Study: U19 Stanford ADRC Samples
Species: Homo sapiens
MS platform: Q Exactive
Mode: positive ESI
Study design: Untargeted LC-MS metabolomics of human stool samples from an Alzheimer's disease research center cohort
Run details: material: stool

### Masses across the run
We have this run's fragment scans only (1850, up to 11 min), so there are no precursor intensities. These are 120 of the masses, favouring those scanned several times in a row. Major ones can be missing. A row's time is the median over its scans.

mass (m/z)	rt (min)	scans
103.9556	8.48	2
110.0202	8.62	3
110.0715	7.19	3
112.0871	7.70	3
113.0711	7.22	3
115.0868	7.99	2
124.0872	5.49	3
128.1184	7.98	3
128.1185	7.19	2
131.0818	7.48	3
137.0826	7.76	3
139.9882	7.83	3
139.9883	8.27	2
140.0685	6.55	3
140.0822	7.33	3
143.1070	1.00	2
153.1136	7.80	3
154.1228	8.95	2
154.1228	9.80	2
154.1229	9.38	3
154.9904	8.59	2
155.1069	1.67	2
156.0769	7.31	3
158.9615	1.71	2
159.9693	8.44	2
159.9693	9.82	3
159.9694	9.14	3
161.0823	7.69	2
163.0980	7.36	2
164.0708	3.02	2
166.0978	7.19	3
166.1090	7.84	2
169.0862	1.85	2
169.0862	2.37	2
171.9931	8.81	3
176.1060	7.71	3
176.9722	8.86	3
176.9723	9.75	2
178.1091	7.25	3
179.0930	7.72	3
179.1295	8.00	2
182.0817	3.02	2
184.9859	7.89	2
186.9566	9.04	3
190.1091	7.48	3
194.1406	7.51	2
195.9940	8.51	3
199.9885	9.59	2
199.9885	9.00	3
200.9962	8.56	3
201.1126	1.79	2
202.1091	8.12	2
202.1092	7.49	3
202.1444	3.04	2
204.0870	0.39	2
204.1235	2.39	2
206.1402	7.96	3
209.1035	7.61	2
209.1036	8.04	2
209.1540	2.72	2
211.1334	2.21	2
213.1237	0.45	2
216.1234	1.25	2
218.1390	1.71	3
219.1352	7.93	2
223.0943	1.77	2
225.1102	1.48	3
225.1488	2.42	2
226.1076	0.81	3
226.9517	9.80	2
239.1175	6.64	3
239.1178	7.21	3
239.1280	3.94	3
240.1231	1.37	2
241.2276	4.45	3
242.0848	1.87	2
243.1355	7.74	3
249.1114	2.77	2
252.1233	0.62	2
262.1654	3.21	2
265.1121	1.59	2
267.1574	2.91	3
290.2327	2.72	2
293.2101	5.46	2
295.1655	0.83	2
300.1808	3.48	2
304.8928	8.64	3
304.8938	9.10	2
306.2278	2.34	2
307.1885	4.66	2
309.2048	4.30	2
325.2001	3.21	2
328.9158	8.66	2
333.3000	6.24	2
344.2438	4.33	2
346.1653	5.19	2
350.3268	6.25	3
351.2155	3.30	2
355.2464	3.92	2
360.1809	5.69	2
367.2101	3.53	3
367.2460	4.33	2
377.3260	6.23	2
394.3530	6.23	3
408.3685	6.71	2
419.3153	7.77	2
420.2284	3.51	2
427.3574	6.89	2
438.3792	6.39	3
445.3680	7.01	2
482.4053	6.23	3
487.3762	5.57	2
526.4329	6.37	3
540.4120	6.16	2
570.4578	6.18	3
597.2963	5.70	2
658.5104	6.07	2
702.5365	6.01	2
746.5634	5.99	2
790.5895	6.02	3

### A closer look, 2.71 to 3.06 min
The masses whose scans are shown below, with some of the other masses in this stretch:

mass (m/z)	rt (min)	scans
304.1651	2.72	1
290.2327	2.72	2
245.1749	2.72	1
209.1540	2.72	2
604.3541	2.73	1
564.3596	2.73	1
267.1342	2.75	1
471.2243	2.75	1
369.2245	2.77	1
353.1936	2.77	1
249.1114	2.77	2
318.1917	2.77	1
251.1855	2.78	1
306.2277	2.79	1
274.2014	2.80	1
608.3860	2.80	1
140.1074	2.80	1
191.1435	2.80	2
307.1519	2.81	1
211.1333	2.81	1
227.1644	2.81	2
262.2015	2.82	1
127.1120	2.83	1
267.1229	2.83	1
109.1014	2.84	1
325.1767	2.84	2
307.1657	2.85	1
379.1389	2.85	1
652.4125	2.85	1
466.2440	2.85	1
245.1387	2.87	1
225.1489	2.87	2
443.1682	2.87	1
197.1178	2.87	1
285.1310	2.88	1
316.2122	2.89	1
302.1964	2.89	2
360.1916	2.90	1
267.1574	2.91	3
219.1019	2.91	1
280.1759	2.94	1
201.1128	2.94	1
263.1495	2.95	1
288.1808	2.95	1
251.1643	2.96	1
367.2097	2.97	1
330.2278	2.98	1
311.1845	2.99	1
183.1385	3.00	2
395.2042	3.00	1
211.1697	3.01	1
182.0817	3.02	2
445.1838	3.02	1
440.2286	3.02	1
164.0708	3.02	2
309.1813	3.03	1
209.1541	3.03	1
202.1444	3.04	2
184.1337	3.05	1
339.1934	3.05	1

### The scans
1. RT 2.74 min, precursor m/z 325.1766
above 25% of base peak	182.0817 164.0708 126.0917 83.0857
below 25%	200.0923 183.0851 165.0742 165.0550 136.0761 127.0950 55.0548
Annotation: Best ion formula, uncertain: C16H25N2O5+. Confidence 0.58.
Assigned peaks: 200.0923 = C9H14NO4+; 182.0817 = C9H12NO3+; 165.0550 = C9H9O3+; 164.0708 = C9H10NO2+; 136.0761 = C8H10NO+; 126.0917 = C7H12NO+; 83.0857 = C6H11+; 55.0548 = C4H7+

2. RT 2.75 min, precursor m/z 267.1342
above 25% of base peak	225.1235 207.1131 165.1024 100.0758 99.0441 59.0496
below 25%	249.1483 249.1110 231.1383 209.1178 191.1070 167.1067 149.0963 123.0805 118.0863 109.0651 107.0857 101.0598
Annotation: Best ion formula, uncertain: C13H19N2O4+. This ion alone may not settle the call. Confidence 0.90.
Assigned peaks: 225.1235 = C11H17N2O3+ (loss of C2H2O); 207.1131 = C11H15N2O2+ (loss of C2H4O2); 191.1070 = C12H15O2+ (loss of CH4N2O2); 165.1024 = C9H13N2O+; 149.0963 = C10H13O+; 123.0805 = C8H11O+; 118.0863 = C5H12NO2+; 109.0651 = C7H9O+; 107.0857 = C8H11+; 101.0598 = C5H9O2+; 100.0758 = C5H10NO+; 99.0441 = C5H7O2+; 59.0496 = C3H7O+

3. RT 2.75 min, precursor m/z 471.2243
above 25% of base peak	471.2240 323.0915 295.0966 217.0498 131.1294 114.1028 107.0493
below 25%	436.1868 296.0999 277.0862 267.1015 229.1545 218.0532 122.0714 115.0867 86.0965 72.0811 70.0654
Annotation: Likely formula C24H30N4O6 ([M+H]+, ion C24H31N4O6+). Confidence 0.77.
Assigned peaks: 471.2240 = precursor; 436.1868 = C24H26N3O5+ (loss of H2O + NH3); 323.0915 = C19H15O5+; 295.0966 = C18H15O4+; 277.0862 = C18H13O3+; 267.1015 = C17H15O3+; 229.1545 = C11H21N2O3+; 217.0498 = C12H9O4+; 131.1294 = C5H15N4+; 122.0714 = C6H8N3+; 115.0867 = C5H11N2O+; 114.1028 = C5H12N3+; 107.0493 = C7H7O+; 86.0965 = C5H12N+; 72.0811 = C4H10N+; 70.0654 = C4H8N+

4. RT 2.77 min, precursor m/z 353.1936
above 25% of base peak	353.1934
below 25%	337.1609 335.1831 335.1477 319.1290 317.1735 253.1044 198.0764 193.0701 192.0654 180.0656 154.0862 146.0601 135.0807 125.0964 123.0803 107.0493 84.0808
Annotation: Precursor loses H2O to 335.1831, 2 H2O to 317.1735. Small ions: 154.0862 C8H12NO2+, 135.0807 C9H11O+, 125.0964 C8H13O+, 107.0493 C7H7O+, 84.0808 C5H10N+.

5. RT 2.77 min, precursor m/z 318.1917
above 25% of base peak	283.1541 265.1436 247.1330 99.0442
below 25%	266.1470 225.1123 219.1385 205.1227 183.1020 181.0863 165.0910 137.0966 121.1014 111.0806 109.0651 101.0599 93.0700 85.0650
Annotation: Likely formula C15H24O6 ([M+NH4]+, ion C15H28NO6+). Confidence 0.99.
Assigned peaks: 283.1541 = C15H23O5+ (loss of H2O + NH3); 265.1436 = C15H21O4+ (loss of 2 H2O + NH3); 247.1330 = C15H19O3+; 225.1123 = C12H17O4+; 219.1385 = C14H19O2+; 205.1227 = C13H17O2+; 183.1020 = C10H15O3+; 165.0910 = C10H13O2+; 137.0966 = C9H13O+; 121.1014 = C9H13+; 111.0806 = C7H11O+; 109.0651 = C7H9O+; 101.0599 = C5H9O2+; 99.0442 = C5H7O2+; 93.0700 = C7H9+; 85.0650 = C5H9O+

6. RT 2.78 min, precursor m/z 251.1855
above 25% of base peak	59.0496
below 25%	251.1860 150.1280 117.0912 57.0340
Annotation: Likely formula C12H26O5 ([M+H]+, ion C12H27O5+). Confidence 0.98. Likely class: Organooxygen compounds.
Candidates for C12H26O5 [M+H]+, with the chance of each: Tetrapropylene glycol, CC(O)COC(C)COC(C)COC(C)CO, p=48%; CC(O)COCC(C)OC(C)COCC(C)O, p=5%; 1-[2-[2-(2-hydroxypropoxy)propoxy]propoxy]propan-2-ol, CC(O)COCC(C)OCC(C)OCC(C)O, p=4%; CC(O)COC(C)COCC(C)OCC(C)O, p=4%; not listed, p=39%
Assigned peaks: 251.1860 = precursor; 117.0912 = C6H13O2+; 59.0496 = C3H7O+; 57.0340 = C3H5O+

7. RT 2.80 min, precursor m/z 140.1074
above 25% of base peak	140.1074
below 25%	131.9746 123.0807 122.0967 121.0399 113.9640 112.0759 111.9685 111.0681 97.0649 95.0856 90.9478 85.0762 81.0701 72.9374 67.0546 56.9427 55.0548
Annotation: Best ion formula, uncertain: C8H14NO+. Confidence 0.64.
Assigned peaks: 140.1074 = precursor; 123.0807 = C8H11O+ (loss of NH3); 122.0967 = C8H12N+ (loss of H2O); 112.0759 = C6H10NO+ (loss of C2H4); 97.0649 = C6H9O+ (loss of C2H5N); 95.0856 = C7H11+ (loss of CH3NO); 81.0701 = C6H9+ (loss of C2H5NO); 67.0546 = C5H7+ (loss of C3H7NO); 55.0548 = C4H7+ (loss of C4H7NO)

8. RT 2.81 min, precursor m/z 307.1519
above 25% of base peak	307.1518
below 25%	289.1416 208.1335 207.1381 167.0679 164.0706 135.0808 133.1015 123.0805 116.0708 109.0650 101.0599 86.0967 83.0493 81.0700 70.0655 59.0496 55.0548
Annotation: Best formula C13H18N6O3 as [M+H]+; not identified further.
Assigned peaks: 307.1518 = precursor; 289.1416 = C13H17N6O2+ (loss of H2O); 164.0706 = C9H10NO2+; 135.0808 = C9H11O+; 123.0805 = C8H11O+; 116.0708 = C5H10NO2+; 109.0650 = C7H9O+; 101.0599 = C5H9O2+; 86.0967 = C5H12N+; 83.0493 = C5H7O+; 81.0700 = C6H9+; 70.0655 = C4H8N+; 59.0496 = C3H7O+; 55.0548 = C4H7+

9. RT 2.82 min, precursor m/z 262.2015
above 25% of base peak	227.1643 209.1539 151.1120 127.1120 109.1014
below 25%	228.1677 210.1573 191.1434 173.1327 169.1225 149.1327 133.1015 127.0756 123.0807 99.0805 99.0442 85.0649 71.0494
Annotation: Likely formula C13H24O4 ([M+NH4]+, ion C13H28NO4+). Confidence 0.99.
Candidates for C13H24O4 [M+NH4]+, with the chance of each: CC(=O)CCC(O)C1(C)CCC(C(C)(C)O)O1, p=11%; not listed, p=89%
Assigned peaks: 227.1643 = C13H23O3+ (loss of H2O + NH3); 209.1539 = C13H21O2+ (loss of 2 H2O + NH3); 191.1434 = C13H19O+; 173.1327 = C13H17+; 169.1225 = C10H17O2+; 151.1120 = C10H15O+; 149.1327 = C11H17+; 133.1015 = C10H13+; 127.1120 = C8H15O+; 127.0756 = C7H11O2+; 123.0807 = C8H11O+; 109.1014 = C8H13+; 99.0805 = C6H11O+; 99.0442 = C5H7O2+; 85.0649 = C5H9O+; 71.0494 = C4H7O+

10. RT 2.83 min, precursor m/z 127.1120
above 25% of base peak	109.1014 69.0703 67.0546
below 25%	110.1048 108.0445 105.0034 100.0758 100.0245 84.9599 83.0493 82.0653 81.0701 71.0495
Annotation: The ion is C8H15O+. Confidence 1.00.
Candidates for C8H14O [M+H]+, with the chance of each: sulcatone, CC(=O)CCC=C(C)C, p=32%; 5-Octen-2-one, CCC=CCCC(C)=O, p=5%; 5-Methyl-5-hepten-2-one, CC=C(C)CCC(C)=O, p=5%; not listed, p=58%
Assigned peaks: 109.1014 = C8H13+ (loss of H2O); 83.0493 = C5H7O+ (loss of C3H8); 81.0701 = C6H9+ (loss of C2H6O); 71.0495 = C4H7O+ (loss of C4H8); 69.0703 = C5H9+ (loss of C3H6O); 67.0546 = C5H7+ (loss of C3H8O)

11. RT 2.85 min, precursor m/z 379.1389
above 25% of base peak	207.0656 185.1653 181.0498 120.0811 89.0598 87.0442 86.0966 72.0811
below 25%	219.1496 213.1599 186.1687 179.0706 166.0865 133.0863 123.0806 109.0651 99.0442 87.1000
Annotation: Small ions: 133.0863 C6H13O3+, 123.0806 C8H11O+, 120.0811 C8H10N+, 109.0651 C7H9O+, 99.0442 C5H7O2+, 89.0598 C4H9O2+, 87.0442 C4H7O2+, 86.0966 C5H12N+, 72.0811 C4H10N+.

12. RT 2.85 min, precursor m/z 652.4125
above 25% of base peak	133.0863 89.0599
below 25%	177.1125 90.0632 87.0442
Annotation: C28H58O15, [M+NH4]+: HO-PEG14-OH or an isomer (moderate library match). OCCOCCOCCOCCOCCOCCOCCOCCOCCOCCOCCOCCOCCOCCO.
Assigned peaks: 177.1125 = C8H17O4+; 133.0863 = C6H13O3+; 89.0599 = C4H9O2+; 87.0442 = C4H7O2+

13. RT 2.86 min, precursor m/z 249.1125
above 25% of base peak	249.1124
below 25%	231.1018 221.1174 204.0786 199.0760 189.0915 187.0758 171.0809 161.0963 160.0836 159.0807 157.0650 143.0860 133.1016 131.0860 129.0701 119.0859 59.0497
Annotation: The ion is C14H17O4+. Confidence 1.00.
Assigned peaks: 249.1124 = precursor; 231.1018 = C14H15O3+ (loss of H2O); 221.1174 = C13H17O3+ (loss of CO); 204.0786 = C12H12O3+•; 199.0760 = C13H11O2+; 189.0915 = C12H13O2+ (loss of C2H4O2); 187.0758 = C12H11O2+ (loss of C2H6O2); 171.0809 = C12H11O+ (loss of C2H6O3); 161.0963 = C11H13O+ (loss of C3H4O3); 159.0807 = C11H11O+ (loss of C3H6O3); 157.0650 = C11H9O+ (loss of C3H8O3); 143.0860 = C11H11+; 133.1016 = C10H13+; 131.0860 = C10H11+; 129.0701 = C10H9+; 119.0859 = C9H11+; 59.0497 = C3H7O+

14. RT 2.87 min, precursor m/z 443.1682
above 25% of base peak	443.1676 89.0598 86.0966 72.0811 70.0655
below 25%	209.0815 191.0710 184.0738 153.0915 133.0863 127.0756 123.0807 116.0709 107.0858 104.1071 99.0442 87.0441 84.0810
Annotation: Small ions: 153.0915 C9H13O2+, 133.0863 C6H13O3+, 127.0756 C7H11O2+, 123.0807 C8H11O+, 116.0709 C5H10NO2+, 107.0858 C8H11+, 104.1071 C5H14NO+, 99.0442 C5H7O2+, 89.0598 C4H9O2+, 87.0441 C4H7O2+, 86.0966 C5H12N+, 84.0810 C5H10N+, 72.0811 C4H10N+, 70.0655 C4H8N+.

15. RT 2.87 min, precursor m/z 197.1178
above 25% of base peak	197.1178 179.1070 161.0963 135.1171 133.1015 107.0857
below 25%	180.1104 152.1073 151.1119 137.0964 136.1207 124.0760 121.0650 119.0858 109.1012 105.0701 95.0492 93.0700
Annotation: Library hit: Loliolide; C11H16O3; [M+H]+; CC1(C)CC(O)CC2(C)OC(=O)C=C12. Belongs to Organoheterocyclic compounds > Benzofurans.
Assigned peaks: 197.1178 = precursor; 179.1070 = C11H15O2+ (loss of H2O); 161.0963 = C11H13O+ (loss of 2 H2O); 151.1119 = C10H15O+ (loss of CH2O2); 137.0964 = C9H13O+ (loss of C2H4O2); 135.1171 = C10H15+ (loss of CH2O3); 133.1015 = C10H13+ (loss of CH2O2 + H2O); 121.0650 = C8H9O+ (loss of C3H8O2); 119.0858 = C9H11+ (loss of C2H6O3); 109.1012 = C8H13+ (loss of C3H4O3); 107.0857 = C8H11+ (loss of C3H6O3); 105.0701 = C8H9+ (loss of C3H8O3); 95.0492 = C6H7O+; 93.0700 = C7H9+

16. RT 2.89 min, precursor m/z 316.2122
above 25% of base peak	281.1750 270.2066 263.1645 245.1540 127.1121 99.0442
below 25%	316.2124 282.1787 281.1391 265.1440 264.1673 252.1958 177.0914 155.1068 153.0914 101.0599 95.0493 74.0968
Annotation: The ion is C16H30NO5+. Confidence 0.99.
Assigned peaks: 316.2124 = precursor; 281.1750 = C16H25O4+ (loss of H2O + NH3); 270.2066 = C15H28NO3+ (loss of CH2O2); 263.1645 = C16H23O3+ (loss of 2 H2O + NH3); 252.1958 = C15H26NO2+ (loss of CH2O2 + H2O); 245.1540 = C16H21O2+; 155.1068 = C9H15O2+; 153.0914 = C9H13O2+; 127.1121 = C8H15O+; 101.0599 = C5H9O2+; 99.0442 = C5H7O2+; 95.0493 = C6H7O+

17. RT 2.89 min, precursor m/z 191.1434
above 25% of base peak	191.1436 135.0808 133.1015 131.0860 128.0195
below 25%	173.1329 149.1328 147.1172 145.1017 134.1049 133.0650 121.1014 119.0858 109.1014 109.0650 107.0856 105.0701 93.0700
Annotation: The ion is C13H19O+. Confidence 1.00.
Assigned peaks: 191.1436 = precursor; 173.1329 = C13H17+ (loss of H2O); 149.1328 = C11H17+ (loss of C2H2O); 147.1172 = C11H15+ (loss of C2H4O); 145.1017 = C11H13+ (loss of C2H6O); 135.0808 = C9H11O+ (loss of C4H8); 133.1015 = C10H13+ (loss of C3H6O); 133.0650 = C9H9O+ (loss of C4H10); 131.0860 = C10H11+ (loss of C3H8O); 121.1014 = C9H13+ (loss of C4H6O); 119.0858 = C9H11+ (loss of C4H8O); 109.1014 = C8H13+ (loss of C5H6O); 109.0650 = C7H9O+ (loss of C6H10); 107.0856 = C8H11+ (loss of C5H8O); 105.0701 = C8H9+ (loss of C5H10O); 93.0700 = C7H9+ (loss of C6H10O)

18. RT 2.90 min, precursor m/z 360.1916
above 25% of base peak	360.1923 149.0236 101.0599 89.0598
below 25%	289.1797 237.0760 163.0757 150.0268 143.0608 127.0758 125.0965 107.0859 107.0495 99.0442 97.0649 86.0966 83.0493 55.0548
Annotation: Small ions: 143.0608 C9H7N2+, 127.0758 C7H11O2+, 125.0965 C8H13O+, 107.0859 C8H11+, 107.0495 C7H7O+, 101.0599 C5H9O2+, 99.0442 C5H7O2+, 97.0649 C6H9O+, 89.0598 C4H9O2+, 86.0966 C5H12N+, 83.0493 C5H7O+, 55.0548 C4H7+. Ranked ion formulas (unconfirmed): C19H26N3O4+ 0.23.

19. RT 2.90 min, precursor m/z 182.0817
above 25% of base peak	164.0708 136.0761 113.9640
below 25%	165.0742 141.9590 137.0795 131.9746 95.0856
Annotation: Likely formula C9H11NO3 ([M+H]+, ion C9H12NO3+). Confidence 0.90.
Assigned peaks: 164.0708 = C9H10NO2+ (loss of H2O); 136.0761 = C8H10NO+ (loss of CH2O2); 95.0856 = C7H11+ (loss of C2HNO3)

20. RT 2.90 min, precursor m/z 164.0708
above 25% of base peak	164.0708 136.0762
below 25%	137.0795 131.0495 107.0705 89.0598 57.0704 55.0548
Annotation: The ion is C9H10NO2+. Confidence 0.99.
Assigned peaks: 164.0708 = precursor; 136.0762 = C8H10NO+ (loss of CO); 55.0548 = C4H7+

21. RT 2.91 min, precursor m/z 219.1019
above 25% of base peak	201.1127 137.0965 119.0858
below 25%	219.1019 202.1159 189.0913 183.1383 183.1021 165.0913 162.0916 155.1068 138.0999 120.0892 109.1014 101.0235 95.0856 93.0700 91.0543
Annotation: The ion is C13H15O3+. Confidence 1.00.
Assigned peaks: 219.1019 = precursor; 189.0913 = C12H13O2+ (loss of CH2O); 165.0913 = C10H13O2+ (loss of C3H2O); 137.0965 = C9H13O+ (loss of C4H2O2); 119.0858 = C9H11+; 101.0235 = C4H5O3+; 95.0856 = C7H11+; 93.0700 = C7H9+; 91.0543 = C7H7+

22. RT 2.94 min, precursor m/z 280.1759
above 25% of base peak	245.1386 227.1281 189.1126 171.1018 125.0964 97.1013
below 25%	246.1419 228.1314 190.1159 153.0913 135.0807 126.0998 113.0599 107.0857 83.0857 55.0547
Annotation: Likely formula C12H22O6 ([M+NH4]+, ion C12H26NO6+). Confidence 1.00.
Assigned peaks: 245.1386 = C12H21O5+ (loss of H2O + NH3); 227.1281 = C12H19O4+ (loss of 2 H2O + NH3); 189.1126 = C9H17O4+ (loss of C3H9NO2); 171.1018 = C9H15O3+; 153.0913 = C9H13O2+; 135.0807 = C9H11O+; 125.0964 = C8H13O+; 113.0599 = C6H9O2+; 107.0857 = C8H11+; 97.1013 = C7H13+; 83.0857 = C6H11+; 55.0547 = C4H7+

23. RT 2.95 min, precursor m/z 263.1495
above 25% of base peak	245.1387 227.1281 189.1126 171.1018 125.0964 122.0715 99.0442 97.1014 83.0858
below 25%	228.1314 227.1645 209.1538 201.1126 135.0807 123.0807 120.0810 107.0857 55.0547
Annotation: Appears at about the same time as scan 22, and together they fit one molecule, C12H22O6, as [M+NH4]+ there and [M+H]+ here. The ion is then C12H23O6+.
Assigned peaks: 245.1387 = C12H21O5+ (loss of H2O); 227.1281 = C12H19O4+ (loss of 2 H2O); 201.1126 = C10H17O4+ (loss of C2H6O2); 189.1126 = C9H17O4+ (loss of C3H6O2); 171.1018 = C9H15O3+ (loss of C3H8O3); 135.0807 = C9H11O+; 125.0964 = C8H13O+; 123.0807 = C8H11O+; 107.0857 = C8H11+; 99.0442 = C5H7O2+; 97.1014 = C7H13+; 83.0858 = C6H11+; 55.0547 = C4H7+

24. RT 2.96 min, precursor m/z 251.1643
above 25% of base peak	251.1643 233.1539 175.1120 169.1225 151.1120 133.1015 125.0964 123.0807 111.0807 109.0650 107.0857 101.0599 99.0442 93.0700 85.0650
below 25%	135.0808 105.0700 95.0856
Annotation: The ion is C15H23O3+. Confidence 1.00.
Assigned peaks: 251.1643 = precursor; 233.1539 = C15H21O2+ (loss of H2O); 175.1120 = C12H15O+ (loss of C3H8O2); 169.1225 = C10H17O2+ (loss of C5H6O); 151.1120 = C10H15O+; 135.0808 = C9H11O+; 133.1015 = C10H13+; 125.0964 = C8H13O+; 123.0807 = C8H11O+; 111.0807 = C7H11O+; 109.0650 = C7H9O+; 107.0857 = C8H11+; 105.0700 = C8H9+; 101.0599 = C5H9O2+; 99.0442 = C5H7O2+; 95.0856 = C7H11+; 93.0700 = C7H9+; 85.0650 = C5H9O+

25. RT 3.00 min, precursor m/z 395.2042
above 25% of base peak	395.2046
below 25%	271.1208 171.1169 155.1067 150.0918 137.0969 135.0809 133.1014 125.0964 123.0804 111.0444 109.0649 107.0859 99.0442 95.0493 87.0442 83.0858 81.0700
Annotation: Small ions: 171.1169 C13H15+, 155.1067 C9H15O2+, 150.0918 C9H12NO+, 137.0969 C9H13O+, 135.0809 C9H11O+, 133.1014 C10H13+, 125.0964 C8H13O+, 123.0804 C8H11O+, 111.0444 C6H7O2+, 109.0649 C7H9O+, 107.0859 C8H11+, 99.0442 C5H7O2+, 95.0493 C6H7O+, 87.0442 C4H7O2+, 83.0858 C6H11+, 81.0700 C6H9+.

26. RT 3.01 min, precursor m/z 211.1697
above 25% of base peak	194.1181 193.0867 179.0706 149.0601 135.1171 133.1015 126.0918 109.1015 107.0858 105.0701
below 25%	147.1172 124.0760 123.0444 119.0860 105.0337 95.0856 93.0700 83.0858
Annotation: The ion is C13H23O2+.

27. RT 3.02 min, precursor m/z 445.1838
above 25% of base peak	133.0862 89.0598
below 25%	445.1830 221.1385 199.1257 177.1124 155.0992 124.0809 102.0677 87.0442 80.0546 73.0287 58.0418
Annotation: Likely formula C22H30O8 ([M+Na]+, ion C22H30NaO8+). This ion alone may not settle the call. Confidence 0.88.
Assigned peaks: 445.1830 = precursor; 221.1385 = C10H21O5+; 177.1124 = C8H17O4+; 133.0862 = C6H13O3+; 89.0598 = C4H9O2+; 87.0442 = C4H7O2+; 73.0287 = C3H5O2+

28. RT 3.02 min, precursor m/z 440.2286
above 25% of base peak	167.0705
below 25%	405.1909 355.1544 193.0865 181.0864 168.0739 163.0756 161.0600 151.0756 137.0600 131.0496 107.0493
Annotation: Elutes with scan 27, and together they fit one molecule, C22H30O8, as [M+Na]+ there and [M+NH4]+ here. Tentatively 5,5'-Dimethoxysecoisolariciresinol, COc1cc(CC(CO)C(CO)Cc2cc(OC)c(O)c(OC)c2)cc(OC)c1O (C22H30O8, [M+NH4]+). Confidence 0.53. Likely class: Dibenzylbutane lignans.
Candidates for C22H30O8 [M+NH4]+, with the chance of each: 5,5'-Dimethoxysecoisolariciresinol, COc1cc(CC(CO)C(CO)Cc2cc(OC)c(O)c(OC)c2)cc(OC)c1O, p=53%; not listed, p=47%
Assigned peaks: 405.1909 = C22H29O7+ (loss of H2O + NH3); 355.1544 = C21H23O5+; 193.0865 = C11H13O3+; 181.0864 = C10H13O3+; 167.0705 = C9H11O3+; 163.0756 = C10H11O2+; 161.0600 = C10H9O2+; 151.0756 = C9H11O2+; 137.0600 = C8H9O2+; 131.0496 = C9H7O+; 107.0493 = C7H7O+

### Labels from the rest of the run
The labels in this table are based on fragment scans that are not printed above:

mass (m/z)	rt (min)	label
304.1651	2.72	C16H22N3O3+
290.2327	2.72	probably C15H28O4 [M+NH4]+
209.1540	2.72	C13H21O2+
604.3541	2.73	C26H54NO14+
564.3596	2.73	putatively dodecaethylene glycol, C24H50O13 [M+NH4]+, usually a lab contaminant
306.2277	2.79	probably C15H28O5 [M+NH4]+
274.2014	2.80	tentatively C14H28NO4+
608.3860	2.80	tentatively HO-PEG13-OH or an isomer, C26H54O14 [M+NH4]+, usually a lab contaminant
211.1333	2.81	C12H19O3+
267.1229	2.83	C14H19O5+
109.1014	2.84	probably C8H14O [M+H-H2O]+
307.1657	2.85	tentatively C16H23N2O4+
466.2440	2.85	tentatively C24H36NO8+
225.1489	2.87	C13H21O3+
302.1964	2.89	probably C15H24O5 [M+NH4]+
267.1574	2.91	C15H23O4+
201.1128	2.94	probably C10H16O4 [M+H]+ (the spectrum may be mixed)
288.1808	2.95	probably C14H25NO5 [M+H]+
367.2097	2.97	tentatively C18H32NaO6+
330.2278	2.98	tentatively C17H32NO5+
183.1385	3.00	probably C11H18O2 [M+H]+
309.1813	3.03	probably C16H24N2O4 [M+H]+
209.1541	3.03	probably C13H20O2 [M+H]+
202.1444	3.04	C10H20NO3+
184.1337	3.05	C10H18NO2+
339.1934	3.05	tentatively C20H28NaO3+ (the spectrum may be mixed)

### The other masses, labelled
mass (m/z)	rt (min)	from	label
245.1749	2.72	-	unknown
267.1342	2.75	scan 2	tentatively C13H19N2O4+
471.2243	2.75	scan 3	probably C24H30N4O6 [M+H]+
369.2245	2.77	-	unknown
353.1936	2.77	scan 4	unknown
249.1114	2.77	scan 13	C14H17O4+
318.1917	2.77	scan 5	probably C15H24O6 [M+NH4]+
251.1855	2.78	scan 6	probably C12H26O5 [M+H]+
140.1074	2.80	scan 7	tentatively C8H14NO+
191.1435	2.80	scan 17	C13H19O+
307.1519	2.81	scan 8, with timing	probably C13H18N6O3 [M+H]+, though it may just be [M+Na]+ of the molecule that gives 302.1964 (C15H24O5)
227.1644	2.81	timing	probably [M+H-H2O]+ of the molecule that gives 262.2015 (C13H24O4)
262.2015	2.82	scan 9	probably C13H24O4 [M+NH4]+
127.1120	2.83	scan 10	C8H15O+
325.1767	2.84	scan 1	tentatively C16H25N2O5+
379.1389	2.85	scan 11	unknown
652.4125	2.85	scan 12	tentatively HO-PEG14-OH or an isomer, C28H58O15 [M+NH4]+, usually a lab contaminant
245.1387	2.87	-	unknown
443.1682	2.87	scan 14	unknown
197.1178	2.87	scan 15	putatively Loliolide, C11H16O3 [M+H]+
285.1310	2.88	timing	probably [M+Na]+ of the molecule that gives 263.1495 (C12H22O6)
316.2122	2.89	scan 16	C16H30NO5+
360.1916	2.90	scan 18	unknown
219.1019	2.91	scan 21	C13H15O3+
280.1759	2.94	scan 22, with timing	probably [M+NH4]+ of the molecule that gives 263.1495 (C12H22O6)
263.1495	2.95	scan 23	probably C12H22O6 [M+H]+
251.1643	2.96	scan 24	C15H23O3+
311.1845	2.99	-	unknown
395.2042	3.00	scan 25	unknown
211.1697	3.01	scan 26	probably C13H23O2+
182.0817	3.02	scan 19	probably C9H11NO3 [M+H]+
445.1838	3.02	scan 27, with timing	probably [M+Na]+ of the molecule that gives 440.2286 (tentatively 5,5'-Dimethoxysecoisolariciresinol)
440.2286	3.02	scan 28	tentatively 5,5'-Dimethoxysecoisolariciresinol, C22H30O8 [M+NH4]+
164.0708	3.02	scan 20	C9H10NO2+

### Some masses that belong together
- At 2.82 min, 2 masses probably come from one molecule, C13H24O4: 262.2015 [M+NH4]+ and 227.1644 [M+H-H2O]+.
- At 2.95 min, 3 masses probably come from one molecule, C12H22O6: 263.1495 [M+H]+, 285.1310 [M+Na]+ and 280.1759 [M+NH4]+.
- At 3.02 min, 2 masses probably come from one molecule, tentatively 5,5'-Dimethoxysecoisolariciresinol (C22H30O8): 440.2286 [M+NH4]+ and 445.1838 [M+Na]+.